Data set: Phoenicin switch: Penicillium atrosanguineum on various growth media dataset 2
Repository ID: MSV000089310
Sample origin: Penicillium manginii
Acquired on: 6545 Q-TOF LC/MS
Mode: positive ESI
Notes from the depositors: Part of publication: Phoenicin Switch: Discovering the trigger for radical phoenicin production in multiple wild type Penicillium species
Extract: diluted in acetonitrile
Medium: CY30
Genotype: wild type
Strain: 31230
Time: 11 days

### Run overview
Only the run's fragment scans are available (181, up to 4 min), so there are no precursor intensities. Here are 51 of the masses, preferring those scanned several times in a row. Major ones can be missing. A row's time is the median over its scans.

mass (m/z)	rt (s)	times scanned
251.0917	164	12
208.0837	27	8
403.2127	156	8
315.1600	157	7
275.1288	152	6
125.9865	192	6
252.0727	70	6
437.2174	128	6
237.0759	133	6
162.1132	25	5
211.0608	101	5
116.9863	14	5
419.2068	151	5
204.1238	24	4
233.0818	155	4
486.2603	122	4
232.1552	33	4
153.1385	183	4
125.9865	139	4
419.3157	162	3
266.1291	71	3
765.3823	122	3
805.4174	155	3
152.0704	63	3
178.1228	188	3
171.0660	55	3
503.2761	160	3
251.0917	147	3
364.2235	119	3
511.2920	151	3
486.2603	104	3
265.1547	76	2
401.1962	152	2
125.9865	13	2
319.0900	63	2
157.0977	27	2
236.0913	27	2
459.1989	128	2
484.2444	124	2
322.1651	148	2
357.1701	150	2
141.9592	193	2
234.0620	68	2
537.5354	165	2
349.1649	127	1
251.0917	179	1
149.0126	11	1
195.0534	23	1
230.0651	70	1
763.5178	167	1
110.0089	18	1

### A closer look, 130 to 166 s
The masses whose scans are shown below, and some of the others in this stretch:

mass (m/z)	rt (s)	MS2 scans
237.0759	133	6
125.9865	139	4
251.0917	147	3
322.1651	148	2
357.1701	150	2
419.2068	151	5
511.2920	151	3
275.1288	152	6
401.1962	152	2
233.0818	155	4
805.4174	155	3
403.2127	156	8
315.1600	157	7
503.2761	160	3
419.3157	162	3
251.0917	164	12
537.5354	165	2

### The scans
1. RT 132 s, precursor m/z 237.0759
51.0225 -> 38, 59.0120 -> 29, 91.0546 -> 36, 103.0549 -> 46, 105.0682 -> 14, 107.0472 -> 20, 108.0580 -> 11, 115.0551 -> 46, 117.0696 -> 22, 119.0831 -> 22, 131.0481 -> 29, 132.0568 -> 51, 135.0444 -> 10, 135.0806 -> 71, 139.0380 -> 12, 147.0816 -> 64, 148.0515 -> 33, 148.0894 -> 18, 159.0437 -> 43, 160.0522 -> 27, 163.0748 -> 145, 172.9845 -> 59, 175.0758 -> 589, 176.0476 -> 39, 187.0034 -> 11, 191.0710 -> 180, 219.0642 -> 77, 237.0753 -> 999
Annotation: Ion C12H13O5+, likely [M+H]+ of C12H12O5; structure open. (p = 0.97).
Peak formulas, by exact mass:
  237.0753 = C12H13O5+ precursor
  219.0642 = C12H11O4+ loss of H2O
  191.0710 = C11H11O3+ loss of CH2O2
  175.0758 = C11H11O2+ loss of CH2O3
  163.0748 = C10H11O2+ loss of C2H2O3
  159.0437 = C10H7O2+ loss of C2H6O3
  147.0816 = C10H11O+ loss of C2H2O4
  135.0806 = C9H11O+ loss of C3H2O4
  131.0481 = C9H7O+ loss of C3H6O4
  115.0551 = C9H7+ loss of C3H6O5
  103.0549 = C8H7+ loss of C4H6O5
  91.0546 = C7H7+ loss of C5H6O5
  59.0120 = C2H3O2+ loss of C10H10O3
  51.0225 = C4H3+ loss of C8H10O5
Structure candidates for C12H12O5 [M+H]+, most likely first:
  Herbarin A, COc1cc(=O)oc(C=CC=CC(=O)O)c1C, p=0.23
  not listed, p=0.77

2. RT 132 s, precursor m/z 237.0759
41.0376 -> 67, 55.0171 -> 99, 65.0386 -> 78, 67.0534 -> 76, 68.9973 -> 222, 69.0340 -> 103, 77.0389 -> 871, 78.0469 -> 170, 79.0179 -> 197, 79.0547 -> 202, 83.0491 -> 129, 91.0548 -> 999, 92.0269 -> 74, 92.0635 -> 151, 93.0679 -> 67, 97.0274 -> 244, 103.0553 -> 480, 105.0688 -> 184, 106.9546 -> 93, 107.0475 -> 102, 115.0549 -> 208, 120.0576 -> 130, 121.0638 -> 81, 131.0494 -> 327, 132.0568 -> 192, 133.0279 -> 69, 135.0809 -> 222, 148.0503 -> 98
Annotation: Ion C12H13O5+, likely [M+H]+ of C12H12O5; structure open. (p = 0.94).
Peak formulas, by exact mass:
  135.0809 = C9H11O+ loss of C3H2O4
  133.0279 = C8H5O2+ loss of C4H8O3
  131.0494 = C9H7O+ loss of C3H6O4
  121.0638 = C8H9O+ loss of C4H4O4
  115.0549 = C9H7+ loss of C3H6O5
  107.0475 = C7H7O+ loss of C5H6O4
  105.0688 = C8H9+ loss of C4H4O5
  103.0553 = C8H7+ loss of C4H6O5
  97.0274 = C5H5O2+ loss of C7H8O3
  91.0548 = C7H7+ loss of C5H6O5
  83.0491 = C5H7O+ loss of C7H6O4
  79.0547 = C6H7+ loss of C6H6O5
  79.0179 = C5H3O+ loss of C7H10O4
  77.0389 = C6H5+ loss of C6H8O5
  69.0340 = C4H5O+ loss of C8H8O4
  68.9973 = C3HO2+ loss of C9H12O3
  67.0534 = C5H7+ loss of C7H6O5
  65.0386 = C5H5+ loss of C7H8O5
  55.0171 = C3H3O+ loss of C9H10O4
  41.0376 = C3H5+ loss of C9H8O5

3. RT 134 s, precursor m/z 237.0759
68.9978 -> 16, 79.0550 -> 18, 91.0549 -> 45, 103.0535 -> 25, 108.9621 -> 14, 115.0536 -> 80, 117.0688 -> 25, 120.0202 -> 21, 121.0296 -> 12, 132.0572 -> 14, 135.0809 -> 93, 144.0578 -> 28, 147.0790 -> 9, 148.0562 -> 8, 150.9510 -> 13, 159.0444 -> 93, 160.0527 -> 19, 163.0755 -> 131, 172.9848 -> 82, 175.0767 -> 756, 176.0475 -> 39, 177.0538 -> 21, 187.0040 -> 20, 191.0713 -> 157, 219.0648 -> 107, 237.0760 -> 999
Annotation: Ion C12H13O5+, likely [M+H]+ of C12H12O5; structure open. (p = 0.96).
Peak formulas, by exact mass:
  237.0760 = C12H13O5+ precursor
  219.0648 = C12H11O4+ loss of H2O
  191.0713 = C11H11O3+ loss of CH2O2
  175.0767 = C11H11O2+ loss of CH2O3
  163.0755 = C10H11O2+ loss of C2H2O3
  159.0444 = C10H7O2+ loss of C2H6O3
  135.0809 = C9H11O+ loss of C3H2O4
  115.0536 = C9H7+ loss of C3H6O5
  91.0549 = C7H7+ loss of C5H6O5
Structure candidates for C12H12O5 [M+H]+, most likely first:
  Herbarin A, COc1cc(=O)oc(C=CC=CC(=O)O)c1C, p=0.23
  not listed, p=0.77

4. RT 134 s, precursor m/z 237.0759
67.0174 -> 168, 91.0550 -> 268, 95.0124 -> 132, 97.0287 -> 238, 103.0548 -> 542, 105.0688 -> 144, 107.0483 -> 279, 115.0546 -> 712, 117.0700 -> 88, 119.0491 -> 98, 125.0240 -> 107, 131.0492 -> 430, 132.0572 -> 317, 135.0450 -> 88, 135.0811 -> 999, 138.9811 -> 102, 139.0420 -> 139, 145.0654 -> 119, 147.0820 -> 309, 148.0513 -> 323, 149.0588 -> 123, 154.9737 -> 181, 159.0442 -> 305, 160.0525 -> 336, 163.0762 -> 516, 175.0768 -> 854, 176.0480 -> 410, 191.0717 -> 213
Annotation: Ion C12H13O5+, likely [M+H]+ of C12H12O5; structure open. (p = 0.94).
Peak formulas, by exact mass:
  191.0717 = C11H11O3+ loss of CH2O2
  175.0768 = C11H11O2+ loss of CH2O3
  163.0762 = C10H11O2+ loss of C2H2O3
  159.0442 = C10H7O2+ loss of C2H6O3
  149.0588 = C9H9O2+ loss of C3H4O3
  145.0654 = C10H9O+ loss of C2H4O4
  135.0811 = C9H11O+ loss of C3H2O4
  135.0450 = C8H7O2+ loss of C4H6O3
  131.0492 = C9H7O+ loss of C3H6O4
  125.0240 = C6H5O3+ loss of C6H8O2
  119.0491 = C8H7O+ loss of C4H6O4
  117.0700 = C9H9+ loss of C3H4O5
  115.0546 = C9H7+ loss of C3H6O5
  107.0483 = C7H7O+ loss of C5H6O4
  105.0688 = C8H9+ loss of C4H4O5
  103.0548 = C8H7+ loss of C4H6O5
  97.0287 = C5H5O2+ loss of C7H8O3
  95.0124 = C5H3O2+ loss of C7H10O3
  91.0550 = C7H7+ loss of C5H6O5
  67.0174 = C4H3O+ loss of C8H10O4
Structure candidates for C12H12O5 [M+H]+, most likely first:
  Herbarin A, COc1cc(=O)oc(C=CC=CC(=O)O)c1C, p=0.23
  not listed, p=0.77

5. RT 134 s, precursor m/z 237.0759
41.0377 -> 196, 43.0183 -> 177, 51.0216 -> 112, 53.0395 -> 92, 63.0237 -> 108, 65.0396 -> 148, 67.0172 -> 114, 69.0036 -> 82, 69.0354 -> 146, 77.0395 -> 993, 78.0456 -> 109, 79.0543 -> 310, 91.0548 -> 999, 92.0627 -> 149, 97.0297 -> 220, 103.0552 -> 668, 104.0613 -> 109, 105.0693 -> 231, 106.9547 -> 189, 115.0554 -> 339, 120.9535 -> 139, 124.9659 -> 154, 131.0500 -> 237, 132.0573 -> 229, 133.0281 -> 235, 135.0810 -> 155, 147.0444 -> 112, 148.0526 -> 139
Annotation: Ion C12H13O5+, likely [M+H]+ of C12H12O5; structure open. (p = 0.93).
Peak formulas, by exact mass:
  147.0444 = C9H7O2+ loss of C3H6O3
  135.0810 = C9H11O+ loss of C3H2O4
  133.0281 = C8H5O2+ loss of C4H8O3
  131.0500 = C9H7O+ loss of C3H6O4
  115.0554 = C9H7+ loss of C3H6O5
  105.0693 = C8H9+ loss of C4H4O5
  103.0552 = C8H7+ loss of C4H6O5
  97.0297 = C5H5O2+ loss of C7H8O3
  91.0548 = C7H7+ loss of C5H6O5
  79.0543 = C6H7+ loss of C6H6O5
  77.0395 = C6H5+ loss of C6H8O5
  67.0172 = C4H3O+ loss of C8H10O4
  65.0396 = C5H5+ loss of C7H8O5
  63.0237 = C5H3+ loss of C7H10O5
  53.0395 = C4H5+ loss of C8H8O5
  51.0216 = C4H3+ loss of C8H10O5
  43.0183 = C2H3O+ loss of C10H10O4
  41.0377 = C3H5+ loss of C9H8O5

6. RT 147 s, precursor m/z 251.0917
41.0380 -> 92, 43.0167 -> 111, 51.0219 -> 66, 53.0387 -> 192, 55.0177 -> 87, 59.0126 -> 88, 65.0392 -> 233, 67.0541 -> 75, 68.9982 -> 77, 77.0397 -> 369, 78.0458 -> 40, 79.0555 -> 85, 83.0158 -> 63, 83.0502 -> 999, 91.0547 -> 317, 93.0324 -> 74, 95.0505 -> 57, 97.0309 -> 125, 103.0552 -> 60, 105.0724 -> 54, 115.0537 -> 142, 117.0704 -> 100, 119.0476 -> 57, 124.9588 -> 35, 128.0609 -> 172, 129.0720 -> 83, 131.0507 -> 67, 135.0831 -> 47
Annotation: Ion C13H15O5+, likely [M+H]+ of C13H14O5; structure open. (p = 0.91).
Peak formulas, by exact mass:
  119.0476 = C8H7O+ loss of C5H8O4
  117.0704 = C9H9+ loss of C4H6O5
  115.0537 = C9H7+ loss of C4H8O5
  103.0552 = C8H7+ loss of C5H8O5
  95.0505 = C6H7O+ loss of C7H8O4
  93.0324 = C6H5O+ loss of C7H10O4
  91.0547 = C7H7+ loss of C6H8O5
  83.0502 = C5H7O+ loss of C8H8O4
  79.0555 = C6H7+ loss of C7H8O5
  77.0397 = C6H5+ loss of C7H10O5
  68.9982 = C3HO2+ loss of C10H14O3
  67.0541 = C5H7+ loss of C8H8O5
  65.0392 = C5H5+ loss of C8H10O5
  59.0126 = C2H3O2+ loss of C11H12O3
  55.0177 = C3H3O+ loss of C10H12O4
  53.0387 = C4H5+ loss of C9H10O5
  51.0219 = C4H3+
  43.0167 = C2H3O+
  41.0380 = C3H5+

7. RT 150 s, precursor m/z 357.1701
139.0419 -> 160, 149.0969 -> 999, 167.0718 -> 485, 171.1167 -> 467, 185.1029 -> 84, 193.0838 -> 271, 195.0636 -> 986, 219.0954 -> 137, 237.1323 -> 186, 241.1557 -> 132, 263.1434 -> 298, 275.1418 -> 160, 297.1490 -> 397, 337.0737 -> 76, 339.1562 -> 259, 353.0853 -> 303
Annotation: Ion formula C21H25O5+; adduct and structure open. Possibly formed in the source. (p = 0.94).
Peak formulas, by exact mass:
  339.1562 = C21H23O4+ loss of H2O
  297.1490 = C19H21O3+ loss of C2H4O2
  275.1418 = C20H19O+
  263.1434 = C19H19O+ loss of C2H6O4
  241.1557 = C17H21O+ loss of C4H4O4
  195.0636 = C10H11O4+ loss of C11H14O
  193.0838 = C11H13O3+ loss of C10H12O2
  171.1167 = C13H15+ loss of C8H10O5
  149.0969 = C10H13O+

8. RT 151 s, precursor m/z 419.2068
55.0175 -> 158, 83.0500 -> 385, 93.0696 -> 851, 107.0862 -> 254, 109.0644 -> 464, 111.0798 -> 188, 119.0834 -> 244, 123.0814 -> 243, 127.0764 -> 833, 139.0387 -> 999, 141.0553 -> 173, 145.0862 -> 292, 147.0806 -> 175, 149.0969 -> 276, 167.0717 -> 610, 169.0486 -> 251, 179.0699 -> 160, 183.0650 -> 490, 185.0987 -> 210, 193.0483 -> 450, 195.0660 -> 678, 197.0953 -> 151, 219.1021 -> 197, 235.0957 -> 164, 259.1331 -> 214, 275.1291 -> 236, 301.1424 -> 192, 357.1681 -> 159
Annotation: Ion C23H31O7+, likely [M+H]+ of C23H30O7; structure open. (p = 0.91).
Peak formulas, by exact mass:
  357.1681 = C21H25O5+ loss of C2H6O2
  301.1424 = C18H21O4+ loss of C5H10O3
  275.1291 = C16H19O4+ loss of C7H12O3
  259.1331 = C16H19O3+ loss of C7H12O4
  235.0957 = C13H15O4+ loss of C10H16O3
  219.1021 = C13H15O3+
  197.0953 = C14H13O+
  195.0660 = C10H11O4+
  193.0483 = C10H9O4+
  183.0650 = C9H11O4+
  179.0699 = C10H11O3+
  169.0486 = C8H9O4+
  167.0717 = C9H11O3+
  149.0969 = C10H13O+
  147.0806 = C10H11O+
  145.0862 = C7H13O3+
  141.0553 = C7H9O3+
  139.0387 = C7H7O3+
  127.0764 = C7H11O2+
  123.0814 = C8H11O+
  119.0834 = C9H11+
  111.0798 = C7H11O+
  109.0644 = C7H9O+
  107.0862 = C8H11+
  93.0696 = C7H9+
  83.0500 = C5H7O+
  55.0175 = C3H3O+

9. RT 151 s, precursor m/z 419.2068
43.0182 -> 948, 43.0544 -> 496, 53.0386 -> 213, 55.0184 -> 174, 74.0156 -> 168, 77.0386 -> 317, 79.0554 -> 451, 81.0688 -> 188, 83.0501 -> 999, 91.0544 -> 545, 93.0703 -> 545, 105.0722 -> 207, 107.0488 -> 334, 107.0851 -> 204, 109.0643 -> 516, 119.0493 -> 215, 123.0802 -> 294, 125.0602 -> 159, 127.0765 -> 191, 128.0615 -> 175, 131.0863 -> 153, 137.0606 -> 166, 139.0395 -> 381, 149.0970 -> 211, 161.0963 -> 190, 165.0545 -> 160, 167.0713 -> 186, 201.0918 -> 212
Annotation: Ion C23H31O7+, likely [M+H]+ of C23H30O7; structure open. (p = 0.80).
Peak formulas, by exact mass:
  201.0918 = C13H13O2+
  167.0713 = C9H11O3+
  165.0545 = C9H9O3+
  161.0963 = C11H13O+
  149.0970 = C10H13O+
  139.0395 = C7H7O3+
  137.0606 = C8H9O2+
  131.0863 = C10H11+
  127.0765 = C7H11O2+
  125.0602 = C7H9O2+
  123.0802 = C8H11O+
  119.0493 = C8H7O+
  109.0643 = C7H9O+
  107.0851 = C8H11+
  107.0488 = C7H7O+
  93.0703 = C7H9+
  91.0544 = C7H7+
  83.0501 = C5H7O+
  81.0688 = C6H9+
  79.0554 = C6H7+
  77.0386 = C6H5+
  55.0184 = C3H3O+
  53.0386 = C4H5+
  43.0544 = C3H7+
  43.0182 = C2H3O+

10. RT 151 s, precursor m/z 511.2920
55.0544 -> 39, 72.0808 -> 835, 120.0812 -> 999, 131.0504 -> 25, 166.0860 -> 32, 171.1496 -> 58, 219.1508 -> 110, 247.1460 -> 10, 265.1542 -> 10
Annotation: Ion formula C28H39N4O5+; adduct and structure open. (p = 1.00). Class: Polypeptides.
Peak formulas, by exact mass:
  219.1508 = C13H19N2O+
  171.1496 = C9H19N2O+
  120.0812 = C8H10N+
  72.0808 = C4H10N+

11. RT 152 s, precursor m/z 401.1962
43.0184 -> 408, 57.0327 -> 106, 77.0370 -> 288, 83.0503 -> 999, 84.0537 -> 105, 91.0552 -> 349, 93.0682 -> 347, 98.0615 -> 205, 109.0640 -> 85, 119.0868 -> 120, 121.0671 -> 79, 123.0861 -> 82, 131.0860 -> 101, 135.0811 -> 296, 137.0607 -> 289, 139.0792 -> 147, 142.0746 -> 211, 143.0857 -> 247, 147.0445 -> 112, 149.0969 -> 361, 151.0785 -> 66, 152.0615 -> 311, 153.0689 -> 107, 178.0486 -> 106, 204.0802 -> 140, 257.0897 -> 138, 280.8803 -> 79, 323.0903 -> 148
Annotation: Ion formula C23H29O6+; adduct and structure open. This ion alone may not settle the call. (p = 0.91).
Peak formulas, by exact mass:
  153.0689 = C12H9+
  149.0969 = C10H13O+
  147.0445 = C9H7O2+
  143.0857 = C11H11+
  137.0607 = C8H9O2+
  135.0811 = C9H11O+
  131.0860 = C10H11+
  119.0868 = C9H11+
  109.0640 = C7H9O+
  93.0682 = C7H9+
  91.0552 = C7H7+
  83.0503 = C5H7O+
  77.0370 = C6H5+
  57.0327 = C3H5O+
  43.0184 = C2H3O+

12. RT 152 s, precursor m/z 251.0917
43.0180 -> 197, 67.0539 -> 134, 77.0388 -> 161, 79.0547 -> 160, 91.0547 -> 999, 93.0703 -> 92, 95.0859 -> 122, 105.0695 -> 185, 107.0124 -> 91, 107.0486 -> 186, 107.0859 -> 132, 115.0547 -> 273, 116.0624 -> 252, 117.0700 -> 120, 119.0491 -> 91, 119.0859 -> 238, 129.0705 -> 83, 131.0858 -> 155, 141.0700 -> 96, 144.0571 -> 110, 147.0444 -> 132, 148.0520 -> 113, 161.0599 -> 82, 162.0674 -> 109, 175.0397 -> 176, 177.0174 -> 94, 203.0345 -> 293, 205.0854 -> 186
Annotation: Citrinin, CC1=C2C(=COC(C)C2C)C(O)=C(C(=O)O)C1=O; C13H14O5, [M+H]+. No standard was run. (p = 0.99).
Peak formulas, by exact mass:
  205.0854 = C12H13O3+ loss of CH2O2
  203.0345 = C11H7O4+
  177.0174 = C9H5O4+ loss of C4H10O
  175.0397 = C10H7O3+ loss of C3H8O2
  161.0599 = C10H9O2+ loss of C3H6O3
  147.0444 = C9H7O2+ loss of C4H8O3
  141.0700 = C11H9+ loss of C2H6O5
  131.0858 = C10H11+ loss of C3H4O5
  129.0705 = C10H9+ loss of C3H6O5
  119.0859 = C9H11+ loss of C4H4O5
  119.0491 = C8H7O+ loss of C5H8O4
  117.0700 = C9H9+ loss of C4H6O5
  115.0547 = C9H7+ loss of C4H8O5
  107.0859 = C8H11+ loss of C5H4O5
  107.0486 = C7H7O+ loss of C6H8O4
  105.0695 = C8H9+ loss of C5H6O5
  95.0859 = C7H11+ loss of C6H4O5
  93.0703 = C7H9+ loss of C6H6O5
  91.0547 = C7H7+ loss of C6H8O5
  79.0547 = C6H7+ loss of C7H8O5
  77.0388 = C6H5+ loss of C7H10O5
  67.0539 = C5H7+ loss of C8H8O5
  43.0180 = C2H3O+
Structure candidates for C13H14O5 [M+H]+, most likely first:
  Citrinin, CC1=C2C(=COC(C)C2C)C(O)=C(C(=O)O)C1=O, p=0.99
  not listed, p=0.01

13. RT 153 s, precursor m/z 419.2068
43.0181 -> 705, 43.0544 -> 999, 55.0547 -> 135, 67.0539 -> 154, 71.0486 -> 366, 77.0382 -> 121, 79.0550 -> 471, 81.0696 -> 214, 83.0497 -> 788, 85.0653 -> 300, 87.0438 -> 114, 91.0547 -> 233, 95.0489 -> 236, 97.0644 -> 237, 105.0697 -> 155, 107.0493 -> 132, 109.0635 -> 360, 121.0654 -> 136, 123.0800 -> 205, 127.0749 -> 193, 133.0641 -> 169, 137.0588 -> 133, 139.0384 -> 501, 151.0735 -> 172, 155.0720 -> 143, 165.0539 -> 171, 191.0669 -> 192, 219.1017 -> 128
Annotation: Ion C23H31O7+, likely [M+H]+ of C23H30O7; structure open. (p = 0.92).
Peak formulas, by exact mass:
  219.1017 = C13H15O3+
  165.0539 = C9H9O3+
  151.0735 = C9H11O2+
  139.0384 = C7H7O3+
  137.0588 = C8H9O2+
  133.0641 = C9H9O+
  127.0749 = C7H11O2+
  123.0800 = C8H11O+
  121.0654 = C8H9O+
  109.0635 = C7H9O+
  107.0493 = C7H7O+
  105.0697 = C8H9+
  97.0644 = C6H9O+
  95.0489 = C6H7O+
  91.0547 = C7H7+
  87.0438 = C4H7O2+
  85.0653 = C5H9O+
  83.0497 = C5H7O+
  81.0696 = C6H9+
  79.0550 = C6H7+
  77.0382 = C6H5+
  71.0486 = C4H7O+
  67.0539 = C5H7+
  55.0547 = C4H7+
  43.0544 = C3H7+
  43.0181 = C2H3O+
Structure candidates for C23H30O7 [M+H]+, most likely first:
  10Z-isocitreoviridinol, COc1cc(=O)oc(C=CC=CC=CC2(C)OC3(C)C(C)OC(C)(C2O)C3O)c1C, p=0.08
  COc1cc(=O)oc(C=CC=CC=CC(C)(O)C2OC3(C)C(C)OC2(C)C3O)c1C, p=0.03
  not listed, p=0.89

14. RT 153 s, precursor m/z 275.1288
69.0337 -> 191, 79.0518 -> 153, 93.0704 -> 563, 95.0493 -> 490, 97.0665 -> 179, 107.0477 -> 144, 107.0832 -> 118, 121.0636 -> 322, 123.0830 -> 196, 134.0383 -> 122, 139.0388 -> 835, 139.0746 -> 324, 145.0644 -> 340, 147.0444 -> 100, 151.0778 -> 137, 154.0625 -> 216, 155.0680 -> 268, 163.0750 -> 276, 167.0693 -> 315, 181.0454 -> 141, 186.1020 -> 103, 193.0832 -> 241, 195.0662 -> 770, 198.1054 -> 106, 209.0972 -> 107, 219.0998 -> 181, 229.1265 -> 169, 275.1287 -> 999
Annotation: Ion formula C16H19O4+; adduct and structure open. (p = 0.99).
Peak formulas, by exact mass:
  275.1287 = C16H19O4+ precursor
  219.0998 = C13H15O3+ loss of C3H4O
  209.0972 = C15H13O+
  195.0662 = C10H11O4+ loss of C6H8
  193.0832 = C11H13O3+ loss of C5H6O
  167.0693 = C9H11O3+ loss of C7H8O
  163.0750 = C10H11O2+ loss of C6H8O2
  155.0680 = C8H11O3+ loss of C8H8O
  147.0444 = C9H7O2+ loss of C7H12O2
  145.0644 = C10H9O+ loss of C6H10O3
  139.0746 = C8H11O2+ loss of C8H8O2
  139.0388 = C7H7O3+ loss of C9H12O
  121.0636 = C8H9O+ loss of C8H10O3
  107.0477 = C7H7O+ loss of C9H12O3
  95.0493 = C6H7O+ loss of C10H12O3
  93.0704 = C7H9+ loss of C9H10O4
  69.0337 = C4H5O+

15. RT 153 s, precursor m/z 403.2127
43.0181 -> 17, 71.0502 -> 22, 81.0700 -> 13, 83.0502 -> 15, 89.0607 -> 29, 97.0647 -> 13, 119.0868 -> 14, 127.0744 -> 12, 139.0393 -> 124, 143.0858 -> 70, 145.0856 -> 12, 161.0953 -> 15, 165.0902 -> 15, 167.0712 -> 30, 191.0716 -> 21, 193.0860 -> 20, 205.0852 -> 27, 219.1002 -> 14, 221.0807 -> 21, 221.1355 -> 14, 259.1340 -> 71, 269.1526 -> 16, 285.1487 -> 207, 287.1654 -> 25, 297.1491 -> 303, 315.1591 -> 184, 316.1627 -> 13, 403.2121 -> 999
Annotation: Ion formula C23H31O6+; adduct and structure open. (p = 1.00). Class: Pyrans.
Peak formulas, by exact mass:
  403.2121 = C23H31O6+ precursor
  315.1591 = C19H23O4+ loss of C4H8O2
  297.1491 = C19H21O3+ loss of C4H10O3
  287.1654 = C18H23O3+ loss of C5H8O3
  285.1487 = C18H21O3+ loss of C5H10O3
  269.1526 = C18H21O2+ loss of C5H10O4
  259.1340 = C16H19O3+ loss of C7H12O3
  221.0807 = C12H13O4+ loss of C11H18O2
  219.1002 = C13H15O3+ loss of C10H16O3
  205.0852 = C12H13O3+ loss of C11H18O3
  193.0860 = C11H13O3+
  191.0716 = C11H11O3+
  167.0712 = C9H11O3+
  165.0902 = C10H13O2+
  161.0953 = C11H13O+
  145.0856 = C7H13O3+
  143.0858 = C11H11+
  139.0393 = C7H7O3+
  119.0868 = C9H11+
  97.0647 = C6H9O+
  83.0502 = C5H7O+
  81.0700 = C6H9+
  71.0502 = C4H7O+
  43.0181 = C2H3O+

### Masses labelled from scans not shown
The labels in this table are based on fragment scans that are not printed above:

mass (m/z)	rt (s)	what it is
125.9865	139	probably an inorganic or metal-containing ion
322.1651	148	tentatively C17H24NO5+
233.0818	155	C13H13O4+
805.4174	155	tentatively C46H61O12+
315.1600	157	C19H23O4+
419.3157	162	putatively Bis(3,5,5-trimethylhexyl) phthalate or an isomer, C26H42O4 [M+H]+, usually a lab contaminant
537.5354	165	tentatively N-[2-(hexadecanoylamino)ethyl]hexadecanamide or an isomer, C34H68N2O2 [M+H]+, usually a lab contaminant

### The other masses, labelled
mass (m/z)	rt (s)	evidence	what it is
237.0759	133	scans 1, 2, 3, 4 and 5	probably C12H12O5 [M+H]+
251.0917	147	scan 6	probably C13H14O5 [M+H]+
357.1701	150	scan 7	probably C21H25O5+
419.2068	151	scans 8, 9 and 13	probably C23H30O7 [M+H]+
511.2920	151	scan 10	C28H39N4O5+
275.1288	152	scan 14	C16H19O4+
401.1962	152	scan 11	probably C23H29O6+
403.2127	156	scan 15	C23H31O6+
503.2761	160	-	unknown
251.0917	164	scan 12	Citrinin, C13H14O5 [M+H]+